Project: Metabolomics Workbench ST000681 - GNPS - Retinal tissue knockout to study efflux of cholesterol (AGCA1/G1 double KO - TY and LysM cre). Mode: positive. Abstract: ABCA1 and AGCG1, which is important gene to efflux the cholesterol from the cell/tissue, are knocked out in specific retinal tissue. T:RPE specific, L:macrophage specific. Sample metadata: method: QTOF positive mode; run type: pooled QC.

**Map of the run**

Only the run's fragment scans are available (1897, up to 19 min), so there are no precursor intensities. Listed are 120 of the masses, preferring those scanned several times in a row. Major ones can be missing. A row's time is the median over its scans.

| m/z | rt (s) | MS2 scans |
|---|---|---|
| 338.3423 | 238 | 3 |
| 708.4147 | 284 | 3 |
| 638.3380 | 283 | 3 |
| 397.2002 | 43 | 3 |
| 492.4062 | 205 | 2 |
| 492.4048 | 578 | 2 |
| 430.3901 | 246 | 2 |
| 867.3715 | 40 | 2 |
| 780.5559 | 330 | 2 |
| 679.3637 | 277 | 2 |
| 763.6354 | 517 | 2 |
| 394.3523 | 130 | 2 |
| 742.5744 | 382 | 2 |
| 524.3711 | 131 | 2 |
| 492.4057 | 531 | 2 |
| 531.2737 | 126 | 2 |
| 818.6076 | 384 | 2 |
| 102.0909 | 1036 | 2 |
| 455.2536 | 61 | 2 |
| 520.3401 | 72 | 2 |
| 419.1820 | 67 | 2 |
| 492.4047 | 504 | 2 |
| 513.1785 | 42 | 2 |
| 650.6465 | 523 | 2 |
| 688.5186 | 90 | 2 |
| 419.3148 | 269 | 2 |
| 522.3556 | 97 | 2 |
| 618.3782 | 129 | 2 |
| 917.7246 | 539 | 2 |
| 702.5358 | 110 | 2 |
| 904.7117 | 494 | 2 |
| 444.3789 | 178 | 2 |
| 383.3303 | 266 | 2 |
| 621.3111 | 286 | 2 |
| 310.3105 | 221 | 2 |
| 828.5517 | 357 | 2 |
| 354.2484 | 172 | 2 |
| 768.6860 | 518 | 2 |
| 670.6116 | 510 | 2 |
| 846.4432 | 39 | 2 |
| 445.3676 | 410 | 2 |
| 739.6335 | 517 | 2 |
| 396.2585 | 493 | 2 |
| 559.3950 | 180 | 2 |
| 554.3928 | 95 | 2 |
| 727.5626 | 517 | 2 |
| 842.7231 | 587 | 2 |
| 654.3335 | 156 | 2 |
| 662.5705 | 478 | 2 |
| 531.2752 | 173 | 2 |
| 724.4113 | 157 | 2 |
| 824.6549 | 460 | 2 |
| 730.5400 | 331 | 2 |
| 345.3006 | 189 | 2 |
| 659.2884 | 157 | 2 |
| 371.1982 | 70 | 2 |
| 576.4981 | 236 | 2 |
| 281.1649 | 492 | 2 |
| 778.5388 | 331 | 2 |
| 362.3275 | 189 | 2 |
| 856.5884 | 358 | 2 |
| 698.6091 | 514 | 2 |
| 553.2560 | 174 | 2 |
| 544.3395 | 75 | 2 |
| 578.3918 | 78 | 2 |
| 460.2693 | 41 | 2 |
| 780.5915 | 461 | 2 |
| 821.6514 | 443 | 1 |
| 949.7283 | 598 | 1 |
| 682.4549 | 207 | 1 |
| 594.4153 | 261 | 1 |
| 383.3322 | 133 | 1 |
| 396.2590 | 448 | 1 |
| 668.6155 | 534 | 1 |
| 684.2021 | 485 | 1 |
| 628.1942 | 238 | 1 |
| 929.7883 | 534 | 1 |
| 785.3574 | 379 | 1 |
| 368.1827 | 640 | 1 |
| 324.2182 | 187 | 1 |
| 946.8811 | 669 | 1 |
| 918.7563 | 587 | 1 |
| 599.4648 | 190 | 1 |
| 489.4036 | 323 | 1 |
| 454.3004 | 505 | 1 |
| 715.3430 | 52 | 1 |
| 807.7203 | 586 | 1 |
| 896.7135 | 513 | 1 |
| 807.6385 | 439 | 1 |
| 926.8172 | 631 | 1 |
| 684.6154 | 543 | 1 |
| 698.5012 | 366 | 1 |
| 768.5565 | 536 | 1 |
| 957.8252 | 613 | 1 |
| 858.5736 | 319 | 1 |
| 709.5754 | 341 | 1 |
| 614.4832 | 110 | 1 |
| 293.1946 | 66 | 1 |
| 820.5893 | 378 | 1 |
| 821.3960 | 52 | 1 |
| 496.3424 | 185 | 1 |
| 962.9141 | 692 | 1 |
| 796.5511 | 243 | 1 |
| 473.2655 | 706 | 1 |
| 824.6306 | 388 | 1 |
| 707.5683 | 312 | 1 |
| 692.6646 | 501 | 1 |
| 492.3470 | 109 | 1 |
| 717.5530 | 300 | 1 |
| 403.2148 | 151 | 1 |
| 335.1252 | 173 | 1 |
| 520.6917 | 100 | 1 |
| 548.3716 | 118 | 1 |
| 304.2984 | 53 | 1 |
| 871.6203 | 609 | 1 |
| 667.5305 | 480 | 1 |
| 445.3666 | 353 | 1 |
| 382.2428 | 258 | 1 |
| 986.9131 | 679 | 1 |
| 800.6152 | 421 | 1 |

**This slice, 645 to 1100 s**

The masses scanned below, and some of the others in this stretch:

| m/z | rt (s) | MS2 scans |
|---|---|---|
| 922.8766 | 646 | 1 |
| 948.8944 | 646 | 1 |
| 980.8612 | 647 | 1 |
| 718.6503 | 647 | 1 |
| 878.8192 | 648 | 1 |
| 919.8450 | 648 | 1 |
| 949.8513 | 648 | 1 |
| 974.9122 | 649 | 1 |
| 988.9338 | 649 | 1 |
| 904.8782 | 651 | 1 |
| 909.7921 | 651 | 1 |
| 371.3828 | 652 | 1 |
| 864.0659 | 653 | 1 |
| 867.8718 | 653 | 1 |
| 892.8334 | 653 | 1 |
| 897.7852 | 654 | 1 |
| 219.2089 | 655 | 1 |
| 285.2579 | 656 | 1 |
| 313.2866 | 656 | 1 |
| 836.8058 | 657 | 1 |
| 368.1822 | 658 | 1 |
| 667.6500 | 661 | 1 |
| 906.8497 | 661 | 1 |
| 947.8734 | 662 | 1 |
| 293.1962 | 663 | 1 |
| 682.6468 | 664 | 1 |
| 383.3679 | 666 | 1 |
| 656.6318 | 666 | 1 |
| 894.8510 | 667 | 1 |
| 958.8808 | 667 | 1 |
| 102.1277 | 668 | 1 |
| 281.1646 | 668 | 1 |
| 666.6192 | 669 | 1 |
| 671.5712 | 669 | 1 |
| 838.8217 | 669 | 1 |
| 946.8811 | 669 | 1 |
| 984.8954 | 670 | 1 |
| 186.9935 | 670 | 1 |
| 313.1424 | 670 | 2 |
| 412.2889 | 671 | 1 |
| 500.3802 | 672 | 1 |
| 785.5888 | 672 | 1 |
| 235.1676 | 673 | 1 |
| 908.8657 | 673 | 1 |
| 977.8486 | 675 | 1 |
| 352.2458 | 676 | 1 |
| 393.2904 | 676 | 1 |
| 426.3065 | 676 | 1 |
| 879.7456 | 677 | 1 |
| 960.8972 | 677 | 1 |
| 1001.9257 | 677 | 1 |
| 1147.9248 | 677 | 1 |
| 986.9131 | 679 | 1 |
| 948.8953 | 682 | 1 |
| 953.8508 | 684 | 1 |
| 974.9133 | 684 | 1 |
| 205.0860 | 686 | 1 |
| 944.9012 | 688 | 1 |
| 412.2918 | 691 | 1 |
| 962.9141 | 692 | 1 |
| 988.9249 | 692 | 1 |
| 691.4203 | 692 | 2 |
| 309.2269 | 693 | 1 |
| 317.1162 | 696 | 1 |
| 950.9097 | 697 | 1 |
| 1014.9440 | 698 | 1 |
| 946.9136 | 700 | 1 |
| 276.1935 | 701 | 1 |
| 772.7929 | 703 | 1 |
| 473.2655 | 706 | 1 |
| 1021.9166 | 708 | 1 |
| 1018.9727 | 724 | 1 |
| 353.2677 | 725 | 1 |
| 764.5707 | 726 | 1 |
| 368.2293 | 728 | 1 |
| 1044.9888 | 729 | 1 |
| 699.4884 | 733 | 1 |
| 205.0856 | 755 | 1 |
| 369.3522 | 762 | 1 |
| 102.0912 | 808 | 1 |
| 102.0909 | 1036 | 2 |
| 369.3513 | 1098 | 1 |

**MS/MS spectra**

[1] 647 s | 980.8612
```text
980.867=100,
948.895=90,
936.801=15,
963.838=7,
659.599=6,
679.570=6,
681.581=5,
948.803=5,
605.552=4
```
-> Tentative composition C63H114NO6+.

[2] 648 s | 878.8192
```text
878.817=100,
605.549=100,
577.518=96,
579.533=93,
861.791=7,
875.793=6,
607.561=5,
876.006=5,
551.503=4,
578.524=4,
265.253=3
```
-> triacylglycerol; TG 52:1; C55H104O6; [M+NH4]+.
Assigned peaks: 878.817 = precursor | 861.791 = C55H105O6+ (NH3 lost) | 605.549 = C39H73O4+ | 579.533 = C37H71O4+ | 577.518 = C37H69O4+ | 551.503 = C35H67O4+

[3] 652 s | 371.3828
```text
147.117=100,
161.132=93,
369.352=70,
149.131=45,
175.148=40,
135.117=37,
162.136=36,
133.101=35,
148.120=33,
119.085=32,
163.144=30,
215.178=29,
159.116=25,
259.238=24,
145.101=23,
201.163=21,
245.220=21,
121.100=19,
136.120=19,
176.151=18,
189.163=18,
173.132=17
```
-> Low-mass fragments fit 163.144 C7H19N2O2+, 161.132 C12H17+, 159.116 C12H15+, 147.117 C11H15+, 145.101 C11H13+, 135.117 C10H15+, 133.101 C10H13+, 119.085 C9H11+. No formula scored well. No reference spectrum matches.

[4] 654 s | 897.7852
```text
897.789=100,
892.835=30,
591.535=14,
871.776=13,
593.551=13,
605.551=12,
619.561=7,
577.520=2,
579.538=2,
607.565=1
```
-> Tentative composition C56H106NaO6+. Likely class: Glycerolipids. This ion alone may not settle the call.
Assigned peaks: 897.789 = precursor | 619.561 = C38H76NaO4+ | 605.551 = C39H73O4+ | 593.551 = C38H73O4+ | 577.520 = C37H69O4+

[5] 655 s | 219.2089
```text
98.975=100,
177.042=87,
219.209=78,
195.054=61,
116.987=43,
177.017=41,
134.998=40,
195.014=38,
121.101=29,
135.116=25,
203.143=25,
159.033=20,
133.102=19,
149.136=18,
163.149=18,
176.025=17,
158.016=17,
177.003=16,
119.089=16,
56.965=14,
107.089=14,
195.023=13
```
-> Low-mass fragments fit 135.116 C10H15+, 121.101 C9H13+. No formula scored well. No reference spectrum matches.

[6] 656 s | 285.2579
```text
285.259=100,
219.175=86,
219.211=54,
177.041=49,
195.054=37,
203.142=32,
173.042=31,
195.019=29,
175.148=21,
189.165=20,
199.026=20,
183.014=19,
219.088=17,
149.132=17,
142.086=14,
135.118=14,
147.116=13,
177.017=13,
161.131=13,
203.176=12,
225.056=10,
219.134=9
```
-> Low-mass fragments fit 161.131 C12H17+, 149.132 C11H17+. No formula scored well. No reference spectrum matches.

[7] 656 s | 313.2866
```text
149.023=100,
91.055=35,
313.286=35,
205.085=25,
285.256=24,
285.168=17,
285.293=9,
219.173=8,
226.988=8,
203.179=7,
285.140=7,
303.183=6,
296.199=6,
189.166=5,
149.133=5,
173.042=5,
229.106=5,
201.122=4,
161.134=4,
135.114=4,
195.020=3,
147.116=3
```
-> Neutral losses: C2H4 to 285.256. Low-mass fragments fit 149.133 C11H17+. No formula scored well. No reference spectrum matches.

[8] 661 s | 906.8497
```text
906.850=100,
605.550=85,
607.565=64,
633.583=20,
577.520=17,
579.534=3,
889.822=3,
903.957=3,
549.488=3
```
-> triacylglycerol; TG 54:1; C57H108O6; [M+NH4]+. Only the total of carbons and double bonds is known.
Assigned peaks: 906.850 = precursor | 633.583 = C41H77O4+ | 607.565 = C39H75O4+ | 605.550 = C39H73O4+ | 577.520 = C37H69O4+

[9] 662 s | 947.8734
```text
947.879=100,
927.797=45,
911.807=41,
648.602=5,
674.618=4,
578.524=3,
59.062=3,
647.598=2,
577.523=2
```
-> Ion formula C59H115N2O6+; adduct and structure open. This ion alone may not settle the call.

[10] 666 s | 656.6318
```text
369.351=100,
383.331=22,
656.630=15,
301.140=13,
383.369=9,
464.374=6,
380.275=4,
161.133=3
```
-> Level 3: CE 17:0 | C44H78O2 | [M+NH4]+. The spectrum gives chain length, not branching or attachment site.
Assigned peaks: 656.630 = precursor | 383.369 = C28H47+ | 369.351 = C27H45+

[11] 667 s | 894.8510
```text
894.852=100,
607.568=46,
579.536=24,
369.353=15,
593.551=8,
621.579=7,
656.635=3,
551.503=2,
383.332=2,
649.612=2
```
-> triacylglycerol; TG 53:0; C56H108O6; [M+NH4]+.
Assigned peaks: 894.852 = precursor | 621.579 = C40H77O4+ | 607.568 = C39H75O4+ | 593.551 = C38H73O4+ | 579.536 = C37H71O4+

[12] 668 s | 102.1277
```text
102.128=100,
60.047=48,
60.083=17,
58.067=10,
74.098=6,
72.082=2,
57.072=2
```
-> Tentative composition C6H16N+. Possibly formed in the source.

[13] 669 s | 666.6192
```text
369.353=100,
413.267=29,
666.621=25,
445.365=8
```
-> cholesteryl ester; CE 18:2; C45H76O2; [M+NH4]+.
Assigned peaks: 666.621 = precursor | 369.353 = C27H45+

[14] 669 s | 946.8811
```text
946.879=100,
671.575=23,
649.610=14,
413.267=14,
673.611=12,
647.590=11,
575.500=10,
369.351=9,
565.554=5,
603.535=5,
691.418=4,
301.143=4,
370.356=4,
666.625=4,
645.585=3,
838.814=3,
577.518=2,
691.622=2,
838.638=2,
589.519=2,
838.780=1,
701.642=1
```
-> [M+NH4]+ of TG 57:2, C60H112O6 (rule-based lipid annotation).
Assigned peaks: 946.879 = precursor | 838.814 = C57H106O3+• | 701.642 = C46H85O4+ | 691.622 = C44H83O5+ | 673.611 = C44H81O4+ | 649.610 = C42H81O4+ | 603.535 = C39H71O4+ | 589.519 = C38H69O4+ | 577.518 = C37H69O4+ | 575.500 = C37H67O4+ | 565.554 = C37H73O3+ | 369.351 = C27H45+

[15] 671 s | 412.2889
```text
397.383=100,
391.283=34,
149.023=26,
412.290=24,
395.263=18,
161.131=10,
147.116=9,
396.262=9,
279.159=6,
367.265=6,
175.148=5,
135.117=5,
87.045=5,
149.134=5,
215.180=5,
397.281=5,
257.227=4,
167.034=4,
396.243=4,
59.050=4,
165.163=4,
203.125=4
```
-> Neutral losses: NH3 to 395.263. Low-mass fragments fit 161.131 C12H17+, 135.117 C10H15+. No formula scored well. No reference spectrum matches.

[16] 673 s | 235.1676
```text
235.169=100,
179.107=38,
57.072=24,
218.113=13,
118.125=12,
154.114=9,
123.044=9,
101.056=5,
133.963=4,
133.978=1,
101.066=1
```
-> [M+H]+ of C15H22O2; best candidate, uncertain: 3,5-Ditert-butyl-4-hydroxybenzaldehyde, CC(C)(C)c1cc(C=O)cc(C(C)(C)C)c1O.

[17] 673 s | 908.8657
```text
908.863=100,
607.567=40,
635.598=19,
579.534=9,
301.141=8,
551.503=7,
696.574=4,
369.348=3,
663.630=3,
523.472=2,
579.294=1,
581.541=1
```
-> Level 3: TG 54:0 | C57H110O6 | [M+NH4]+.
Assigned peaks: 908.863 = precursor | 663.630 = C43H83O4+ | 635.598 = C41H79O4+ | 607.567 = C39H75O4+ | 579.534 = C37H71O4+ | 551.503 = C35H67O4+ | 523.472 = C33H63O4+

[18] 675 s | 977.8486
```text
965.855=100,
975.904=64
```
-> Tentative composition C64H113O6+.

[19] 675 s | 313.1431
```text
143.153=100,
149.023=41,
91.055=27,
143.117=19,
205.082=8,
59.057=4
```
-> Tentatively Benzyl butyl phthalate, CCCCOC(=O)c1ccccc1C(=O)OCc1ccccc1 or a related isomer (C19H20O4, [M+H]+). Much of the strong signal is not assigned to this ion.

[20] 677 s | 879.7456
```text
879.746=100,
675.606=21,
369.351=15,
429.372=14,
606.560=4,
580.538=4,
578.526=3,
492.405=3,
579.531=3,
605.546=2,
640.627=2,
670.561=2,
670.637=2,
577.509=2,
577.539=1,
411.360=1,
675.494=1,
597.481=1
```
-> Tentative composition C57H99O6+.
Assigned peaks: 879.746 = precursor | 675.606 = C47H79O2+ | 605.546 = C39H73O4+ | 429.372 = C29H49O2+ | 369.351 = C27H45+

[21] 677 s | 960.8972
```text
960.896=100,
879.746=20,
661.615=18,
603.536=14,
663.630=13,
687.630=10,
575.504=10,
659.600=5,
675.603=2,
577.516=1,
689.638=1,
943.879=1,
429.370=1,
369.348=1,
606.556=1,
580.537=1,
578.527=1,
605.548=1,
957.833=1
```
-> [M+NH4]+ of TG 58:2, C61H114O6 (rule-based lipid annotation).
Assigned peaks: 960.896 = precursor | 687.630 = C45H83O4+ | 663.630 = C43H83O4+ | 661.615 = C43H81O4+ | 659.600 = C43H79O4+ | 605.548 = C39H73O4+ | 603.536 = C39H71O4+ | 577.516 = C37H69O4+ | 575.504 = C37H67O4+ | 429.370 = C29H49O2+

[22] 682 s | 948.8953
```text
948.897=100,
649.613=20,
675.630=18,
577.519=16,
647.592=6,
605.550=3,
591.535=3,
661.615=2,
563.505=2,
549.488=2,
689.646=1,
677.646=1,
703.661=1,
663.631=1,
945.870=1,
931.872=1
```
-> Level 3: TG 57:1 | C60H114O6 | [M+NH4]+. Sum composition; the individual chains are not resolved.
Assigned peaks: 948.897 = precursor | 703.661 = C46H87O4+ | 689.646 = C45H85O4+ | 677.646 = C44H85O4+ | 675.630 = C44H83O4+ | 663.631 = C43H83O4+ | 661.615 = C43H81O4+ | 649.613 = C42H81O4+ | 605.550 = C39H73O4+ | 591.535 = C38H71O4+ | 577.519 = C37H69O4+ | 563.505 = C36H67O4+ | 549.488 = C35H65O4+

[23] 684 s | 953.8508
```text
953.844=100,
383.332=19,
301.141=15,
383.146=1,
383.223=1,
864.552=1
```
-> Elutes with scan 22, and the two masses fit one molecule, C60H114O6, as [M+NH4]+ there and [M+Na]+ here. That would make the ion C60H114NaO6+.
Assigned peaks: 953.844 = precursor | 383.332 = C27H43O+

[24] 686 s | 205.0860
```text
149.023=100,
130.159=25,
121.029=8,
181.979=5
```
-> Likely Monobutyl phthalate, CCCCOC(=O)c1ccccc1C(=O)O or a close isomer (C12H14O4, [M+H-H2O]+). Likely class: Benzene and substituted derivatives.
Assigned peaks: 149.023 = C8H5O3+ (C4H8 lost) | 121.029 = C7H5O2+ (C5H8O lost)
Candidates for C12H14O4 [M+H-H2O]+, with the chance of each: Monobutyl phthalate, CCCCOC(=O)c1ccccc1C(=O)O (0.38) | other (0.62)

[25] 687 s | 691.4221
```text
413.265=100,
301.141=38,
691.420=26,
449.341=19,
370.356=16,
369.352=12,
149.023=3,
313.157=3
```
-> Tentative composition C40H60NaO8+.
Assigned peaks: 691.420 = precursor | 449.341 = C31H45O2+ | 413.265 = C24H38NaO4+ | 369.352 = C27H45+ | 301.141 = C16H22NaO4+

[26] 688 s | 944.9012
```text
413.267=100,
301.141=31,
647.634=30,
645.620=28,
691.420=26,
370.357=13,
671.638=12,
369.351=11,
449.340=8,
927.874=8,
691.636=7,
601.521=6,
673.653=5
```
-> Tentative composition C61H118NO5+.

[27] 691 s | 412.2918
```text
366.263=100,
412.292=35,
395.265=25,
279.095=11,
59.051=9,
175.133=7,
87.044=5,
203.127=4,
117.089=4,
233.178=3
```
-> Neutral losses: NH3 to 395.265. Formula candidates: C19H42NO8+ 0.62. If right, neutral C19H38O8, [M+NH4]+. If C19H42NO8+: fragments: 395.265 C19H39O8+, 203.127 C10H19O4+, 175.133 C9H19O3+, 87.044 C4H7O2+. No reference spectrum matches.

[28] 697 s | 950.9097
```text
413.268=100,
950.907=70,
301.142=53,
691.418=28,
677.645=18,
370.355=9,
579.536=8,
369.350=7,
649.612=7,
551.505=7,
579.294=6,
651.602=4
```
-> Ion formula C60H120NO6+; adduct and structure open.

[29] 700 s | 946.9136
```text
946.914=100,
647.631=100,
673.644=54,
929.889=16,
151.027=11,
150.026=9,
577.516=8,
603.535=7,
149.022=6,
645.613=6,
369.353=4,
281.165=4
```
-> Ion formula C61H120NO5+; adduct and structure open. This scan alone may not settle the call.
Assigned peaks: 946.914 = precursor | 929.889 = C61H117O5+ (NH3 lost) | 647.631 = C43H83O3+ | 577.516 = C37H69O4+

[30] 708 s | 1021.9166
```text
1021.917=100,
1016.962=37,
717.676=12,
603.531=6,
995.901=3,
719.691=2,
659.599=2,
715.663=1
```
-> Tentative composition C67H121O6+.

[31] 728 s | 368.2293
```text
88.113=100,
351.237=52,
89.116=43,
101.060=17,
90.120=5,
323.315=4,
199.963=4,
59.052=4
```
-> Low-mass fragments fit 101.060 C5H9O2+, 88.113 C5H14N+. No formula scored well. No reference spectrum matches.

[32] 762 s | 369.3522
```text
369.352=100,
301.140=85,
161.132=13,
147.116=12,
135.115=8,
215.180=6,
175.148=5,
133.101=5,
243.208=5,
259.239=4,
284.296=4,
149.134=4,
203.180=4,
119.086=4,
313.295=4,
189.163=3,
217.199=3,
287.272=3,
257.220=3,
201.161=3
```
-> Ion formula C27H45+; adduct and structure open. This scan alone may not settle the call.

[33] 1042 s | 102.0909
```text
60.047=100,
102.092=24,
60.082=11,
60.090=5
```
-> Tentative composition C5H12NO+. Much of the strong signal is not assigned to this ion.

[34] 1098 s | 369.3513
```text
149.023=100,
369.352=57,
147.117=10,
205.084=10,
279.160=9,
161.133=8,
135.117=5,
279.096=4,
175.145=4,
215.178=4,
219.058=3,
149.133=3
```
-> Low-mass fragments fit 161.133 C12H17+, 147.117 C11H15+. No formula scored well. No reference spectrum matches.

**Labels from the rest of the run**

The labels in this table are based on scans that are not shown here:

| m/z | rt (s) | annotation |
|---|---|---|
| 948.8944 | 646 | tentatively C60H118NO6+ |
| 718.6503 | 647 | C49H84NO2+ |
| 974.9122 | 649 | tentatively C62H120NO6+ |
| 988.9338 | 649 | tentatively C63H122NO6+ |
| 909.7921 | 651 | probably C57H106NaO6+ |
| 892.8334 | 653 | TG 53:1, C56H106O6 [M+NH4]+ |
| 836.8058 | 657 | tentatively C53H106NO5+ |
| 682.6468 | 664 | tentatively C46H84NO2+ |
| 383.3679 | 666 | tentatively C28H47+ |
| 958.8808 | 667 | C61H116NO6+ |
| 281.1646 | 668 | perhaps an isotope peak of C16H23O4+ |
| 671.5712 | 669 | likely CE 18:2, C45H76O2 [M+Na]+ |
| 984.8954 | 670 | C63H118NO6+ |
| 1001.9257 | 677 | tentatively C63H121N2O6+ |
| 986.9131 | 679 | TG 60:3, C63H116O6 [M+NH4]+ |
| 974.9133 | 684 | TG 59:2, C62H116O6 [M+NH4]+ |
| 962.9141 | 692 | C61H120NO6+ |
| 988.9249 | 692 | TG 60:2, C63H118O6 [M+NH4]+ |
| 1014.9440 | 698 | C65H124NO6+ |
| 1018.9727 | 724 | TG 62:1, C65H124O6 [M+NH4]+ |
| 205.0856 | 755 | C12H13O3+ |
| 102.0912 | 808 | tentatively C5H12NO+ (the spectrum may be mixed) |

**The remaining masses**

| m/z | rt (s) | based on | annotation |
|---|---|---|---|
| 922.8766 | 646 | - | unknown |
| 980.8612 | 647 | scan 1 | tentatively C63H114NO6+ |
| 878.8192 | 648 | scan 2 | TG 52:1, C55H104O6 [M+NH4]+ |
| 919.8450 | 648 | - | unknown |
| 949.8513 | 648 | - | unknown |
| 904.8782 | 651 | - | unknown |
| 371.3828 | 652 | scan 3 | unknown |
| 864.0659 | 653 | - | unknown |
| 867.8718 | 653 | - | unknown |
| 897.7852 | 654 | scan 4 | tentatively C56H106NaO6+ |
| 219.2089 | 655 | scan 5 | unknown |
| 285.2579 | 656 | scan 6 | unknown |
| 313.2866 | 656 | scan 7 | unknown |
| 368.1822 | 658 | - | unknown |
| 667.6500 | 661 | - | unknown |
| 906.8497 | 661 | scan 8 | TG 54:1, C57H108O6 [M+NH4]+ |
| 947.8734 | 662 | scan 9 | probably C59H115N2O6+ |
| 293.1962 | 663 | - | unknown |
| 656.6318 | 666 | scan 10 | CE 17:0, C44H78O2 [M+NH4]+ |
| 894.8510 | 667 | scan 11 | TG 53:0, C56H108O6 [M+NH4]+ |
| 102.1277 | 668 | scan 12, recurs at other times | tentatively C6H16N+ (perhaps background, or a peak's tail) |
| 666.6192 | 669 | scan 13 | CE 18:2, C45H76O2 [M+NH4]+ |
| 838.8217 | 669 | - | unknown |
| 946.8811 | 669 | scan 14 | TG 57:2, C60H112O6 [M+NH4]+ |
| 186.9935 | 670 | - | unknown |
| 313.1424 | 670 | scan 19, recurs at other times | tentatively Benzyl butyl phthalate or an isomer, C19H20O4 [M+H]+ (the spectrum may be mixed), usually a lab contaminant (perhaps background, or a peak's tail) |
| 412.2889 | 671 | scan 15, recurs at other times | unknown (perhaps background, or a peak's tail) |
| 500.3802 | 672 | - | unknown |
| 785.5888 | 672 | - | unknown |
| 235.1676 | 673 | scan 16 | tentatively 3,5-Ditert-butyl-4-hydroxybenzaldehyde, C15H22O2 [M+H]+, usually a lab contaminant |
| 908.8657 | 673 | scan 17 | TG 54:0, C57H110O6 [M+NH4]+ |
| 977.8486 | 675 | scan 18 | tentatively C64H113O6+ |
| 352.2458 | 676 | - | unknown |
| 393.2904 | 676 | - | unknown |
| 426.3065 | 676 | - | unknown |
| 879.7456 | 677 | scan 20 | tentatively C57H99O6+ |
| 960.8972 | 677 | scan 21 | TG 58:2, C61H114O6 [M+NH4]+ |
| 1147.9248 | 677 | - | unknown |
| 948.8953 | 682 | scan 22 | TG 57:1, C60H114O6 [M+NH4]+ |
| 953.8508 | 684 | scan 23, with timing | probably [M+Na]+ of the molecule that gives 948.8953 (TG 57:1) |
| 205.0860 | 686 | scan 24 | likely Monobutyl phthalate or an isomer, C12H14O4 [M+H-H2O]+, usually a lab contaminant |
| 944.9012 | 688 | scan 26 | tentatively C61H118NO5+ |
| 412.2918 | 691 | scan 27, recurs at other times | unknown (perhaps background, or a peak's tail) |
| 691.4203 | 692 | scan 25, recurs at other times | tentatively C40H60NaO8+ (perhaps background, or a peak's tail) |
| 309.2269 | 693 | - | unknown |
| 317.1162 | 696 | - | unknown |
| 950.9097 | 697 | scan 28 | probably C60H120NO6+ |
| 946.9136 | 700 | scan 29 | probably C61H120NO5+ |
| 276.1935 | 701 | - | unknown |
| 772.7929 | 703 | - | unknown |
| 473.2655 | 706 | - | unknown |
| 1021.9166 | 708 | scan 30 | tentatively C67H121O6+ |
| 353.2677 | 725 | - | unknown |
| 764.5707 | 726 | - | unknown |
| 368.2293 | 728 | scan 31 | unknown |
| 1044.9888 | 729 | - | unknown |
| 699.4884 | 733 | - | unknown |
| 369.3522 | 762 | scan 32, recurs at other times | probably C27H45+ (perhaps background, or a peak's tail) |
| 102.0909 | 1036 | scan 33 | tentatively C5H12NO+ (the spectrum may be mixed) |
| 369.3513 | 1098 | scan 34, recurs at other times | unknown (perhaps background, or a peak's tail) |

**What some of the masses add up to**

- At 682 s, 2 masses probably come from one molecule, TG 57:1 (C60H114O6): 948.8953 [M+NH4]+ and 953.8508 [M+Na]+.